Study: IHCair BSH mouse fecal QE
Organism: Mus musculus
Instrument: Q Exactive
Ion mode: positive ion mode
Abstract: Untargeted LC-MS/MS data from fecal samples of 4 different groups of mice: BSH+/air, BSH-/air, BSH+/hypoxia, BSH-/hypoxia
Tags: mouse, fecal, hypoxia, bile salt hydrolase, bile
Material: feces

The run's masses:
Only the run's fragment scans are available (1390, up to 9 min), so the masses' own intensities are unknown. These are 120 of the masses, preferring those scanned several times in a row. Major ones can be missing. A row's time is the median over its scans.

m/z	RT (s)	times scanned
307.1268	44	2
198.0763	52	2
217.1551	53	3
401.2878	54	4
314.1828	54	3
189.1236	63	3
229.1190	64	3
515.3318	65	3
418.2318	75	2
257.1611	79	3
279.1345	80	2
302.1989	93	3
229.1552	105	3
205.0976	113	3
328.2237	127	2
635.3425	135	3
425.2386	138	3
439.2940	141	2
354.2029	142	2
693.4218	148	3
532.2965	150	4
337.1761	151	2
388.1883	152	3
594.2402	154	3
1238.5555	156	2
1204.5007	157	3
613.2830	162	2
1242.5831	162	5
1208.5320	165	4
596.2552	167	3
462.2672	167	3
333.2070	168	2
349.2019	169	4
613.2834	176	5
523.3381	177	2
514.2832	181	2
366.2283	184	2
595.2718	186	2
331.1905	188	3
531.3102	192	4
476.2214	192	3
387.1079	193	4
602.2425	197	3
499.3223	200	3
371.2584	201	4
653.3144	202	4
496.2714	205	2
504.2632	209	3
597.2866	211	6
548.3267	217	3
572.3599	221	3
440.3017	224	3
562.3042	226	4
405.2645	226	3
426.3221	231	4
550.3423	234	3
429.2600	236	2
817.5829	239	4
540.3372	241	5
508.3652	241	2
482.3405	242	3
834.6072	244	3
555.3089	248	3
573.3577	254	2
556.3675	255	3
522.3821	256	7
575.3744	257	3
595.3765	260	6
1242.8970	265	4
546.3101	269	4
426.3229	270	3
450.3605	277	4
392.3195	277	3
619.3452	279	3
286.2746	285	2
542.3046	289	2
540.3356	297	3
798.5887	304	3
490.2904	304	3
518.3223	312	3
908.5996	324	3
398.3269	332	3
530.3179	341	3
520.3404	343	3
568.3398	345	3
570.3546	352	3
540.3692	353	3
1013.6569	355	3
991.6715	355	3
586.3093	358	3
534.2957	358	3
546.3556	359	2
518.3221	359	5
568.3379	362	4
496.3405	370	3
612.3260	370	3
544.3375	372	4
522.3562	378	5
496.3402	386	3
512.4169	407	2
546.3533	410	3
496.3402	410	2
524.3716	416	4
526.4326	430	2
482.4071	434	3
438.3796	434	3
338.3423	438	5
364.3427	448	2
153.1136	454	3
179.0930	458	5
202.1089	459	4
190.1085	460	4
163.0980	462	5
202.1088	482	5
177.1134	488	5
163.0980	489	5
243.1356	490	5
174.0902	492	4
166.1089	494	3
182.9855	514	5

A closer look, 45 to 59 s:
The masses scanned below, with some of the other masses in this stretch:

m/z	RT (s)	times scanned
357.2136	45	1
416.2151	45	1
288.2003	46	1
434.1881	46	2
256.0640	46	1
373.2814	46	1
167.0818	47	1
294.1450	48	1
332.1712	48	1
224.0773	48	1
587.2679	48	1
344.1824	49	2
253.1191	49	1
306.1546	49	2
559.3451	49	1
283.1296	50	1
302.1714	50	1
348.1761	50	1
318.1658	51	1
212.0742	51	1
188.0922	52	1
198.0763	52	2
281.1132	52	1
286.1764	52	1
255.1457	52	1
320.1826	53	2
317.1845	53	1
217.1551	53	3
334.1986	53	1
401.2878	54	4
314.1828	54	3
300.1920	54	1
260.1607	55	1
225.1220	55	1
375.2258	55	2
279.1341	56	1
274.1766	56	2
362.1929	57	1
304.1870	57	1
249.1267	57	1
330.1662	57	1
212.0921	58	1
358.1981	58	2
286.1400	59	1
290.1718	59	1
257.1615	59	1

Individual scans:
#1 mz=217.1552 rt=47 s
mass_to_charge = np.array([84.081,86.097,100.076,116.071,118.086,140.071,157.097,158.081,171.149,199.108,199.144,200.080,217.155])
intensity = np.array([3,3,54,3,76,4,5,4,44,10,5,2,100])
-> Composition C10H21N2O3+; not identified further. Estimated probability 1.00. Class: Carboxylic acids and derivatives.
Fragment ions: 86.097: C5H12N+ | 100.076: C5H10NO+ | 118.086: C5H12NO2+ | 140.071: C7H10NO2+ | 157.097: C7H13N2O2+ | 158.081: C7H12NO3+ | 171.149: C9H19N2O+ | 199.144: C10H19N2O2+ | 217.155: precursor

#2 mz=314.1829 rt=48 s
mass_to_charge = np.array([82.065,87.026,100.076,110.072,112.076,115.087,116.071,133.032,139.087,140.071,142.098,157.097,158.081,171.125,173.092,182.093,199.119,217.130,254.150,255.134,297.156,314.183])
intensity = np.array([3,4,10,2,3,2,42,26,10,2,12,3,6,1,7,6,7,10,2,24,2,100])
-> C13H24N5O4+; most likely C13H23N5O4 as [M+H]+. No structure assigned. Estimated probability 1.00. Class: Carboxylic acids and derivatives.
Fragment ions: 82.065: C5H8N+ | 100.076: C5H10NO+ | 110.072: C5H8N3+ | 112.076: C6H10NO+ | 115.087: C5H11N2O+ | 116.071: C5H10NO2+ | 139.087: C7H11N2O+ | 142.098: C6H12N3O+ | 157.097: C7H13N2O2+ | 158.081: C7H12NO3+ | 173.092: C7H13N2O3+ | 182.093: C8H12N3O2+ | 199.119: C8H15N4O2+ | 217.130: C8H17N4O3+ | 254.150: C12H20N3O3+ | 255.134: C12H19N2O4+ | 297.156: C13H21N4O4+ | 314.183: precursor
Possible structures for C13H23N5O4 [M+H]+ (probability): NC(N)=NCCCCC(=O)NCC(=O)N1CCCC1C(=O)O (in silico) (0.20) | not listed (0.80)

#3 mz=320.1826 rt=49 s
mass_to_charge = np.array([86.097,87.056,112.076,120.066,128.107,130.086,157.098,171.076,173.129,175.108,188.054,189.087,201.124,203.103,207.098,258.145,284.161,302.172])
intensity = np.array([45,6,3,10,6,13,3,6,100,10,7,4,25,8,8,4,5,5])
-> C13H26N3O6+; most likely C13H25N3O6 as [M+H]+. No structure assigned. Estimated probability 0.97.
Fragment ions: 86.097: C5H12N+ | 87.056: C3H7N2O+ | 120.066: C4H10NO3+ | 128.107: C7H14NO+ | 130.086: C6H12NO2+ | 171.076: C7H11N2O3+ | 173.129: C8H17N2O2+ | 175.108: C7H15N2O3+ | 189.087: C7H13N2O4+ | 201.124: C9H17N2O3+ | 203.103: C8H15N2O4+ | 207.098: C7H15N2O5+ | 258.145: C11H20N3O4+ | 284.161: C13H22N3O4+ | 302.172: C13H24N3O5+

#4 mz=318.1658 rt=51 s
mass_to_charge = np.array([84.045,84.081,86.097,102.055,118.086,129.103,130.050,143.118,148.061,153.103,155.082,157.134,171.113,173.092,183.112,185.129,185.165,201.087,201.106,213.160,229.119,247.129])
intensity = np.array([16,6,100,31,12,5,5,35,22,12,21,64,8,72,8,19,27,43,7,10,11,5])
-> C13H24N3O6+; most likely C13H23N3O6 as [M+H]+. No structure assigned. Estimated probability 0.98.
Fragment ions: 84.045: C4H6NO+ | 84.081: C5H10N+ | 86.097: C5H12N+ | 102.055: C4H8NO2+ | 118.086: C5H12NO2+ | 129.103: C6H13N2O+ | 130.050: C5H8NO3+ | 143.118: C7H15N2O+ | 148.061: C5H10NO4+ | 153.103: C8H13N2O+ | 155.082: C7H11N2O2+ | 157.134: C8H17N2O+ | 171.113: C8H15N2O2+ | 173.092: C7H13N2O3+ | 183.112: C9H15N2O2+ | 185.129: C9H17N2O2+ | 185.165: C10H21N2O+ | 201.087: C8H13N2O4+ | 213.160: C11H21N2O2+ | 229.119: C10H17N2O4+ | 247.129: C10H19N2O5+
Possible structures for C13H23N3O6 [M+H]+ (probability): Ala-Glu-Val, CC(N)C(=O)NC(CCC(=O)O)C(=O)NC(C(=O)O)C(C)C (0.32) | not listed (0.68)

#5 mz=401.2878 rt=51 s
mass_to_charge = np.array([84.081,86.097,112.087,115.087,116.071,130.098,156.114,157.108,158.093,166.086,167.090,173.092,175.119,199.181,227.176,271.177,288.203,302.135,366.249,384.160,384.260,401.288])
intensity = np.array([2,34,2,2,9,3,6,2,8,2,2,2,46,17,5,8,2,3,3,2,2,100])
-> [M+H]+ of C18H36N6O4: isoleucylleucylarginine, CCC(C)C(N)C(=O)NC(CC(C)C)C(=O)NC(CCCN=C(N)N)C(=O)O, or an isomer much like it. Estimated probability 0.94. Class: Polypeptides.
Fragment ions: 86.097: C5H12N+ | 112.087: C5H10N3+ | 115.087: C5H11N2O+ | 116.071: C5H10NO2+ | 130.098: C5H12N3O+ | 156.114: C7H14N3O+ | 157.108: C6H13N4O+ | 158.093: C6H12N3O2+ | 175.119: C6H15N4O2+ | 199.181: C11H23N2O+ | 227.176: C12H23N2O2+ | 271.177: C12H23N4O3+ | 288.203: C12H26N5O3+ | 366.249: C18H32N5O3+ | 384.260: C18H34N5O4+ | 401.288: precursor

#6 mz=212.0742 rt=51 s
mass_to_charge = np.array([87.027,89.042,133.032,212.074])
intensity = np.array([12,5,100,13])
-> C10H14NO2S+; most likely C10H14NO2S as [M]+. No structure assigned. Estimated probability 0.88.
Fragment ions: 87.027: C4H7S+ | 89.042: C4H9S+ | 133.032: C5H9O2S+ | 212.074: precursor
Possible structures for C10H14NO2S [M]+ (probability): CSCCC(C(=O)O)[n+]1ccccc1 (in silico) (0.23) | not listed (0.77)

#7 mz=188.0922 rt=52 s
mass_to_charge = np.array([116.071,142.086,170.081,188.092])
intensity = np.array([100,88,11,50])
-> C8H14NO4+; most likely C8H13NO4 as [M+H]+. No structure assigned. Estimated probability 0.92. Class: Carboxylic acids and derivatives.
Fragment ions: 116.071: C5H10NO2+ | 142.086: C7H12NO2+ | 170.081: C8H12NO3+ | 188.092: precursor

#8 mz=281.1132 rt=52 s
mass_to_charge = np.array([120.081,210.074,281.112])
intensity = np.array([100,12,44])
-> [M+H]+ of C13H16N2O5; probably H-phe-asp-oh, NC(Cc1ccccc1)C(=O)NC(CC(=O)O)C(=O)O or a near isomer. Estimated probability 0.71. Class: Carboxylic acids and derivatives.
Fragment ions: 120.081: C8H10N+ | 281.112: precursor

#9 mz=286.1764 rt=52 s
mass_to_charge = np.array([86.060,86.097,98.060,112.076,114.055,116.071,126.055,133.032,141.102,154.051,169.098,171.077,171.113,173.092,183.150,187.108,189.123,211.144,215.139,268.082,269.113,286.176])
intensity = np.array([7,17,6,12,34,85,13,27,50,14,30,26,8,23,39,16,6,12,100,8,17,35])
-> C13H24N3O4+; most likely C13H23N3O4 as [M+H]+. No structure assigned. Estimated probability 0.91.
Fragment ions: 86.060: C4H8NO+ | 86.097: C5H12N+ | 98.060: C5H8NO+ | 112.076: C6H10NO+ | 114.055: C5H8NO2+ | 116.071: C5H10NO2+ | 126.055: C6H8NO2+ | 141.102: C7H13N2O+ | 154.051: C7H8NO3+ | 169.098: C8H13N2O2+ | 171.077: C7H11N2O3+ | 171.113: C8H15N2O2+ | 173.092: C7H13N2O3+ | 183.150: C10H19N2O+ | 187.108: C8H15N2O3+ | 189.123: C8H17N2O3+ | 211.144: C11H19N2O2+ | 215.139: C10H19N2O3+ | 286.176: precursor

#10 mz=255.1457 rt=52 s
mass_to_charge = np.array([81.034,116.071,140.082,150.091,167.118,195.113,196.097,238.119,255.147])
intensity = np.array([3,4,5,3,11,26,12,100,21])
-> C11H19N4O3+; most likely C11H18N4O3 as [M+H]+. No structure assigned. Estimated probability 0.75.
Fragment ions: 140.082: C6H10N3O+ | 167.118: C9H15N2O+ | 195.113: C10H15N2O2+ | 196.097: C10H14NO3+ | 238.119: C11H16N3O3+ | 255.147: precursor
Possible structures for C11H18N4O3 [M+H]+ (probability): NC(=O)NCCCC1NC(=O)C2CCCN2C1=O (in silico) (0.22) | not listed (0.78)

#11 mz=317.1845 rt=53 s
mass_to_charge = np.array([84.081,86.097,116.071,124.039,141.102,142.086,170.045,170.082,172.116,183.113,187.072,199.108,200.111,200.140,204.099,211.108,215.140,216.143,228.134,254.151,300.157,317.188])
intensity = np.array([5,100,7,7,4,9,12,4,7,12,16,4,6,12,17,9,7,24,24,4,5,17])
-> [M+H]+ of C13H24N4O5; a weak lead is Leu-Asn-Ala, CC(C)CC(N)C(=O)NC(CC(N)=O)C(=O)NC(C)C(=O)O or something close to it. Estimated probability 0.50. Class: Polypeptides.
Fragment ions: 84.081: C5H10N+ | 86.097: C5H12N+ | 116.071: C5H10NO2+ | 124.039: C6H6NO2+ | 141.102: C7H13N2O+ | 142.086: C7H12NO2+ | 170.045: C7H8NO4+ | 170.082: C8H12NO3+ | 183.113: C9H15N2O2+ | 187.072: C7H11N2O4+ | 199.108: C9H15N2O3+ | 200.140: C9H18N3O2+ | 204.099: C7H14N3O4+ | 211.108: C10H15N2O3+ | 215.140: C10H19N2O3+ | 228.134: C10H18N3O3+ | 254.151: C12H20N3O3+ | 300.157: C13H22N3O5+
Possible structures for C13H24N4O5 [M+H]+ (probability): Leu-Asn-Ala, CC(C)CC(N)C(=O)NC(CC(N)=O)C(=O)NC(C)C(=O)O (0.30) | Ile-Asn-Ala, CCC(C)C(N)C(=O)NC(CC(N)=O)C(=O)NC(C)C(=O)O (0.13) | not listed (0.57)

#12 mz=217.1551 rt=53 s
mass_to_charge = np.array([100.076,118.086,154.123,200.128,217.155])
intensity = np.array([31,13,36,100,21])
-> C10H21N2O3+; most likely C10H20N2O3 as [M+H]+. No structure assigned. Estimated probability 0.99. Class: Carboxylic acids and derivatives.
Fragment ions: 100.076: C5H10NO+ | 118.086: C5H12NO2+ | 154.123: C9H16NO+ | 200.128: C10H18NO3+ | 217.155: precursor
Possible structures for C10H20N2O3 [M+H]+ (probability): 2-(5-aminopentanoylamino)-3-methylbutanoic acid, CC(C)C(NC(=O)CCCCN)C(=O)O (0.15) | not listed (0.85)

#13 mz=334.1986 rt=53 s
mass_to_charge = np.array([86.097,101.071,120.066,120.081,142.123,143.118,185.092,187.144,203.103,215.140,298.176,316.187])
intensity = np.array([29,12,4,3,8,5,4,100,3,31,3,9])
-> C14H28N3O6+; most likely C14H27N3O6 as [M+H]+. No structure assigned. Estimated probability 0.98. Class: Polypeptides.
Fragment ions: 86.097: C5H12N+ | 101.071: C4H9N2O+ | 142.123: C8H16NO+ | 143.118: C7H15N2O+ | 185.092: C8H13N2O3+ | 187.144: C9H19N2O2+ | 215.140: C10H19N2O3+ | 316.187: C14H26N3O5+
Possible structures for C14H27N3O6 [M+H]+ (probability): Thr-Leu-Thr, CC(C)CC(NC(=O)C(N)C(C)O)C(=O)NC(C(=O)O)C(C)O (0.19) | Thr-Ile-Thr, CCC(C)C(NC(=O)C(N)C(C)O)C(=O)NC(C(=O)O)C(C)O (0.11) | not listed (0.70)

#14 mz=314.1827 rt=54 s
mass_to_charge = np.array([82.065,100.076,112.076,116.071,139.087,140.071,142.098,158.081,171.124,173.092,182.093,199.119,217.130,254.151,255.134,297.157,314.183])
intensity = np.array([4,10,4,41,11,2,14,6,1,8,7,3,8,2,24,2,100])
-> C13H24N5O4+; most likely C13H23N5O4 as [M+H]+. No structure assigned. Estimated probability 0.99. Class: Carboxylic acids and derivatives.
Fragment ions: 82.065: C5H8N+ | 100.076: C5H10NO+ | 112.076: C6H10NO+ | 116.071: C5H10NO2+ | 139.087: C7H11N2O+ | 142.098: C6H12N3O+ | 158.081: C7H12NO3+ | 173.092: C7H13N2O3+ | 182.093: C8H12N3O2+ | 199.119: C8H15N4O2+ | 217.130: C8H17N4O3+ | 254.151: C12H20N3O3+ | 255.134: C12H19N2O4+ | 297.157: C13H21N4O4+ | 314.183: precursor
Possible structures for C13H23N5O4 [M+H]+ (probability): NC(N)=NCCCCC(=O)NCC(=O)N1CCCC1C(=O)O (in silico) (0.20) | not listed (0.80)

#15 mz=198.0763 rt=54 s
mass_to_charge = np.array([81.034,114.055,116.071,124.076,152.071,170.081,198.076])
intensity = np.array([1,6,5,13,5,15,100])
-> Composition C9H12NO4+; not identified further. Estimated probability 1.00.
Fragment ions: 114.055: C5H8NO2+ | 116.071: C5H10NO2+ | 124.076: C7H10NO+ | 152.071: C8H10NO2+ | 170.081: C8H12NO3+ | 198.076: precursor

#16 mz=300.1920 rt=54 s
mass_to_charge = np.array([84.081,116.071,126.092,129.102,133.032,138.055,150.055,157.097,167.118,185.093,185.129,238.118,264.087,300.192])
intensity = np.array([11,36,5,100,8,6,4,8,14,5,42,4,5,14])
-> C14H26N3O4+; most likely C14H25N3O4 as [M+H]+. No structure assigned. Estimated probability 0.77. Class: Carboxylic acids and derivatives.
Fragment ions: 84.081: C5H10N+ | 116.071: C5H10NO2+ | 126.092: C7H12NO+ | 129.102: C6H13N2O+ | 138.055: C7H8NO2+ | 157.097: C7H13N2O2+ | 167.118: C9H15N2O+ | 185.093: C8H13N2O3+ | 185.129: C9H17N2O2+ | 238.118: C11H16N3O3+ | 300.192: precursor

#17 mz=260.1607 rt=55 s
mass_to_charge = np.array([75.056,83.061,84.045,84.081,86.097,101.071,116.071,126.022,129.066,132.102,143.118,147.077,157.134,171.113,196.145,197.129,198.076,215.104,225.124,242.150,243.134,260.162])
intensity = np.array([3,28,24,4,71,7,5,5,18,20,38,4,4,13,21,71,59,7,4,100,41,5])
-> C11H22N3O4+; most likely C11H21N3O4 as [M+H]+. No structure assigned. Estimated probability 0.97. Class: Carboxylic acids and derivatives.
Fragment ions: 83.061: C4H7N2+ | 84.045: C4H6NO+ | 86.097: C5H12N+ | 101.071: C4H9N2O+ | 116.071: C5H10NO2+ | 129.066: C5H9N2O2+ | 132.102: C6H14NO2+ | 143.118: C7H15N2O+ | 157.134: C8H17N2O+ | 171.113: C8H15N2O2+ | 196.145: C10H18N3O+ | 197.129: C10H17N2O2+ | 215.104: C9H15N2O4+ | 242.150: C11H20N3O3+ | 243.134: C11H19N2O4+ | 260.162: precursor
Possible structures for C11H21N3O4 [M+H]+ (probability): Gln-Ile, CCC(C)C(NC(=O)C(N)CCC(N)=O)C(=O)O (0.10) | Gln-Leu, CC(C)CC(NC(=O)C(N)CCC(N)=O)C(=O)O (0.06) | not listed (0.84)

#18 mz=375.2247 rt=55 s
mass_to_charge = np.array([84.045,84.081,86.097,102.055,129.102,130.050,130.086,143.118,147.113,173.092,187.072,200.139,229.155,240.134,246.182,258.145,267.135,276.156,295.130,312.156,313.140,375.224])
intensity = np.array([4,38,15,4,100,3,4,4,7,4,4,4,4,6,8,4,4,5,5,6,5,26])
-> Tentative composition C16H31N4O6+. This ion alone may not settle the call. Estimated probability 0.85.
Fragment ions: 84.081: C5H10N+ | 86.097: C5H12N+ | 129.102: C6H13N2O+ | 143.118: C7H15N2O+ | 147.113: C6H15N2O2+ | 187.072: C7H11N2O4+ | 200.139: C9H18N3O2+ | 240.134: C11H18N3O3+ | 246.182: C11H24N3O3+ | 276.156: C11H22N3O5+ | 312.156: C14H22N3O5+ | 375.224: precursor

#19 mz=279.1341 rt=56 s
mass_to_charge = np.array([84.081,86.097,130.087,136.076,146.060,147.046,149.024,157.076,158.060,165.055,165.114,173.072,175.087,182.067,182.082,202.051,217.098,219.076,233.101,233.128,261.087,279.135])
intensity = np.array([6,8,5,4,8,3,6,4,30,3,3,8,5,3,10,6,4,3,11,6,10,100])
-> [M+H]+ of C14H18N2O4; a weak lead is prolyltyrosine, O=C(O)C(Cc1ccc(O)cc1)NC(=O)C1CCCN1 or something close to it. Estimated probability 0.57. Class: Carboxylic acids and derivatives.
Fragment ions: 84.081: C5H10N+ | 86.097: C5H12N+ | 130.087: C6H12NO2+ | 136.076: C8H10NO+ | 146.060: C9H8NO+ | 149.024: C8H5O3+ | 157.076: C10H9N2+ | 158.060: C10H8NO+ | 165.055: C9H9O3+ | 173.072: C10H9N2O+ | 175.087: C10H11N2O+ | 182.082: C9H12NO3+ | 202.051: C11H8NO3+ | 217.098: C12H13N2O2+ | 219.076: C11H11N2O3+ | 233.128: C13H17N2O2+ | 279.135: precursor

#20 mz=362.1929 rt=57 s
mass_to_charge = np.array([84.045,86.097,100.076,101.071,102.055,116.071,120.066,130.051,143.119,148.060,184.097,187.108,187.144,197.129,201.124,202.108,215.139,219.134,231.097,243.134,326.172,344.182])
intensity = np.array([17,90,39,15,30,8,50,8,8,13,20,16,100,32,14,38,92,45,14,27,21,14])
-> C15H28N3O7+; most likely C15H27N3O7 as [M+H]+. No structure assigned. Estimated probability 0.94. Class: Polypeptides.
Fragment ions: 84.045: C4H6NO+ | 86.097: C5H12N+ | 100.076: C5H10NO+ | 101.071: C4H9N2O+ | 102.055: C4H8NO2+ | 116.071: C5H10NO2+ | 120.066: C4H10NO3+ | 130.051: C5H8NO3+ | 143.119: C7H15N2O+ | 148.060: C5H10NO4+ | 184.097: C9H14NO3+ | 187.108: C8H15N2O3+ | 187.144: C9H19N2O2+ | 197.129: C10H17N2O2+ | 201.124: C9H17N2O3+ | 202.108: C9H16NO4+ | 215.139: C10H19N2O3+ | 219.134: C9H19N2O4+ | 231.097: C9H15N2O5+ | 243.134: C11H19N2O4+ | 326.172: C15H24N3O5+ | 344.182: C15H26N3O6+
Possible structures for C15H27N3O7 [M+H]+ (probability): Leu-Thr-Glu, CC(C)CC(N)C(=O)NC(C(=O)NC(CCC(=O)O)C(=O)O)C(C)O (0.12) | Ile-Thr-Glu, CCC(C)C(N)C(=O)NC(C(=O)NC(CCC(=O)O)C(=O)O)C(C)O (0.09) | not listed (0.79)

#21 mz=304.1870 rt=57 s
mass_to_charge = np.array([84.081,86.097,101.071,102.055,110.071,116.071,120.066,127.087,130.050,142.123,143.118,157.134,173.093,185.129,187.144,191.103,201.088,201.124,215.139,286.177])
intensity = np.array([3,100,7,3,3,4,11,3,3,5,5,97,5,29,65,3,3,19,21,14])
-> C13H26N3O5+; most likely C13H25N3O5 as [M+H]+. No structure assigned. Estimated probability 0.99. Class: Polypeptides.
Fragment ions: 86.097: C5H12N+ | 101.071: C4H9N2O+ | 116.071: C5H10NO2+ | 120.066: C4H10NO3+ | 142.123: C8H16NO+ | 143.118: C7H15N2O+ | 157.134: C8H17N2O+ | 173.093: C7H13N2O3+ | 185.129: C9H17N2O2+ | 187.144: C9H19N2O2+ | 201.124: C9H17N2O3+ | 215.139: C10H19N2O3+ | 286.177: C13H24N3O4+
Possible structures for C13H25N3O5 [M+H]+ (probability): Leu-Ala-Thr, CC(C)CC(N)C(=O)NC(C)C(=O)NC(C(=O)O)C(C)O (0.11) | not listed (0.89)

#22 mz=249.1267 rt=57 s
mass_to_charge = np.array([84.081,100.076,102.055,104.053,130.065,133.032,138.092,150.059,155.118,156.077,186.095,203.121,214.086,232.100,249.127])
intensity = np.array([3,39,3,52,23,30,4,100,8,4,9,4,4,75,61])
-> C10H21N2O3S+; most likely C10H20N2O3S as [M+H]+. No structure assigned. Estimated probability 0.99. Class: Carboxylic acids and derivatives.
Fragment ions: 100.076: C5H10NO+ | 104.053: C4H10NS+ | 130.065: C9H8N+ | 133.032: C5H9O2S+ | 138.092: C8H12NO+ | 150.059: C5H12NO2S+ | 155.118: C8H15N2O+ | 186.095: C9H16NOS+ | 203.121: C9H19N2OS+ | 232.100: C10H18NO3S+ | 249.127: precursor
Possible structures for C10H20N2O3S [M+H]+ (probability): 2-(5-aminopentanoylamino)-4-methylsulfanylbutanoic acid, CSCCC(NC(=O)CCCCN)C(=O)O (0.43) | not listed (0.57)

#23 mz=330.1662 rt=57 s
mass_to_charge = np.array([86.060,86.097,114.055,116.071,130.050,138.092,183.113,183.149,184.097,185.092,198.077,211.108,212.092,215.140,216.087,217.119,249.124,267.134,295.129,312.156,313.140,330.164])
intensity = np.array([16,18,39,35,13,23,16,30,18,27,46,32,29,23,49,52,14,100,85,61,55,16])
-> Composition C14H24N3O6+; not identified further. Estimated probability 0.99.
Fragment ions: 86.060: C4H8NO+ | 86.097: C5H12N+ | 114.055: C5H8NO2+ | 116.071: C5H10NO2+ | 130.050: C5H8NO3+ | 138.092: C8H12NO+ | 183.113: C9H15N2O2+ | 183.149: C10H19N2O+ | 184.097: C9H14NO3+ | 185.092: C8H13N2O3+ | 198.077: C9H12NO4+ | 211.108: C10H15N2O3+ | 212.092: C10H14NO4+ | 215.140: C10H19N2O3+ | 216.087: C9H14NO5+ | 217.119: C9H17N2O4+ | 249.124: C13H17N2O3+ | 267.134: C13H19N2O4+ | 295.129: C14H19N2O5+ | 312.156: C14H22N3O5+ | 313.140: C14H21N2O6+ | 330.164: precursor

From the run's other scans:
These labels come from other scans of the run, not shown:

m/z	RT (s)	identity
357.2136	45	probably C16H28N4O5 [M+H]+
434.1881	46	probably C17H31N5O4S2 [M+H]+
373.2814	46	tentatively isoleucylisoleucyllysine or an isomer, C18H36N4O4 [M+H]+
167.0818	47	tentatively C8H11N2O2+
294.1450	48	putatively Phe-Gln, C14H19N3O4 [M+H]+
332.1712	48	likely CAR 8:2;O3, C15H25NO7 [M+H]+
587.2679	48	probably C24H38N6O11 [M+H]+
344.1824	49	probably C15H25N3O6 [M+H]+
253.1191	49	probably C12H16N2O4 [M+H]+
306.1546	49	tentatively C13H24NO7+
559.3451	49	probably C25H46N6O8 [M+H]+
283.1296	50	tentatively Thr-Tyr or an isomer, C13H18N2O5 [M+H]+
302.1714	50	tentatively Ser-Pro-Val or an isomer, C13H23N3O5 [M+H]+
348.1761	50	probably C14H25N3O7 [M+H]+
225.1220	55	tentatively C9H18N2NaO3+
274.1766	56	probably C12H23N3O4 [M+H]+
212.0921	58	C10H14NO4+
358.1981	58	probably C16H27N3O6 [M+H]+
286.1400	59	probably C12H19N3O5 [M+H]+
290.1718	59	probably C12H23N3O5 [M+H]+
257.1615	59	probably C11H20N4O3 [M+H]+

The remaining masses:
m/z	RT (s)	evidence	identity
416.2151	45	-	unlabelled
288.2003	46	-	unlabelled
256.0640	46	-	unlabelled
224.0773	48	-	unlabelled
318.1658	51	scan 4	probably C13H23N3O6 [M+H]+
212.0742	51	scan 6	probably C10H14NO2S [M]+
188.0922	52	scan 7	probably C8H13NO4 [M+H]+
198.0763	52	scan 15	C9H12NO4+
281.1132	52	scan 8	likely H-phe-asp-oh or an isomer, C13H16N2O5 [M+H]+
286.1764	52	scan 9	probably C13H23N3O4 [M+H]+
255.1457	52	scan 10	probably C11H18N4O3 [M+H]+
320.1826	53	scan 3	probably C13H25N3O6 [M+H]+
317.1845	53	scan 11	tentatively Leu-Asn-Ala or an isomer, C13H24N4O5 [M+H]+
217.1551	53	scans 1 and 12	probably C10H20N2O3 [M+H]+
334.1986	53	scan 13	probably C14H27N3O6 [M+H]+
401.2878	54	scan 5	isoleucylleucylarginine or an isomer, C18H36N6O4 [M+H]+
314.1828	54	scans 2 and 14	probably C13H23N5O4 [M+H]+
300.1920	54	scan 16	probably C14H25N3O4 [M+H]+
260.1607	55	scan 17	probably C11H21N3O4 [M+H]+
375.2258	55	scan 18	tentatively C16H31N4O6+
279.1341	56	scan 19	tentatively prolyltyrosine or an isomer, C14H18N2O4 [M+H]+
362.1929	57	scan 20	probably C15H27N3O7 [M+H]+
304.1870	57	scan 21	probably C13H25N3O5 [M+H]+
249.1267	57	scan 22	probably C10H20N2O3S [M+H]+
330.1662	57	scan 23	C14H24N3O6+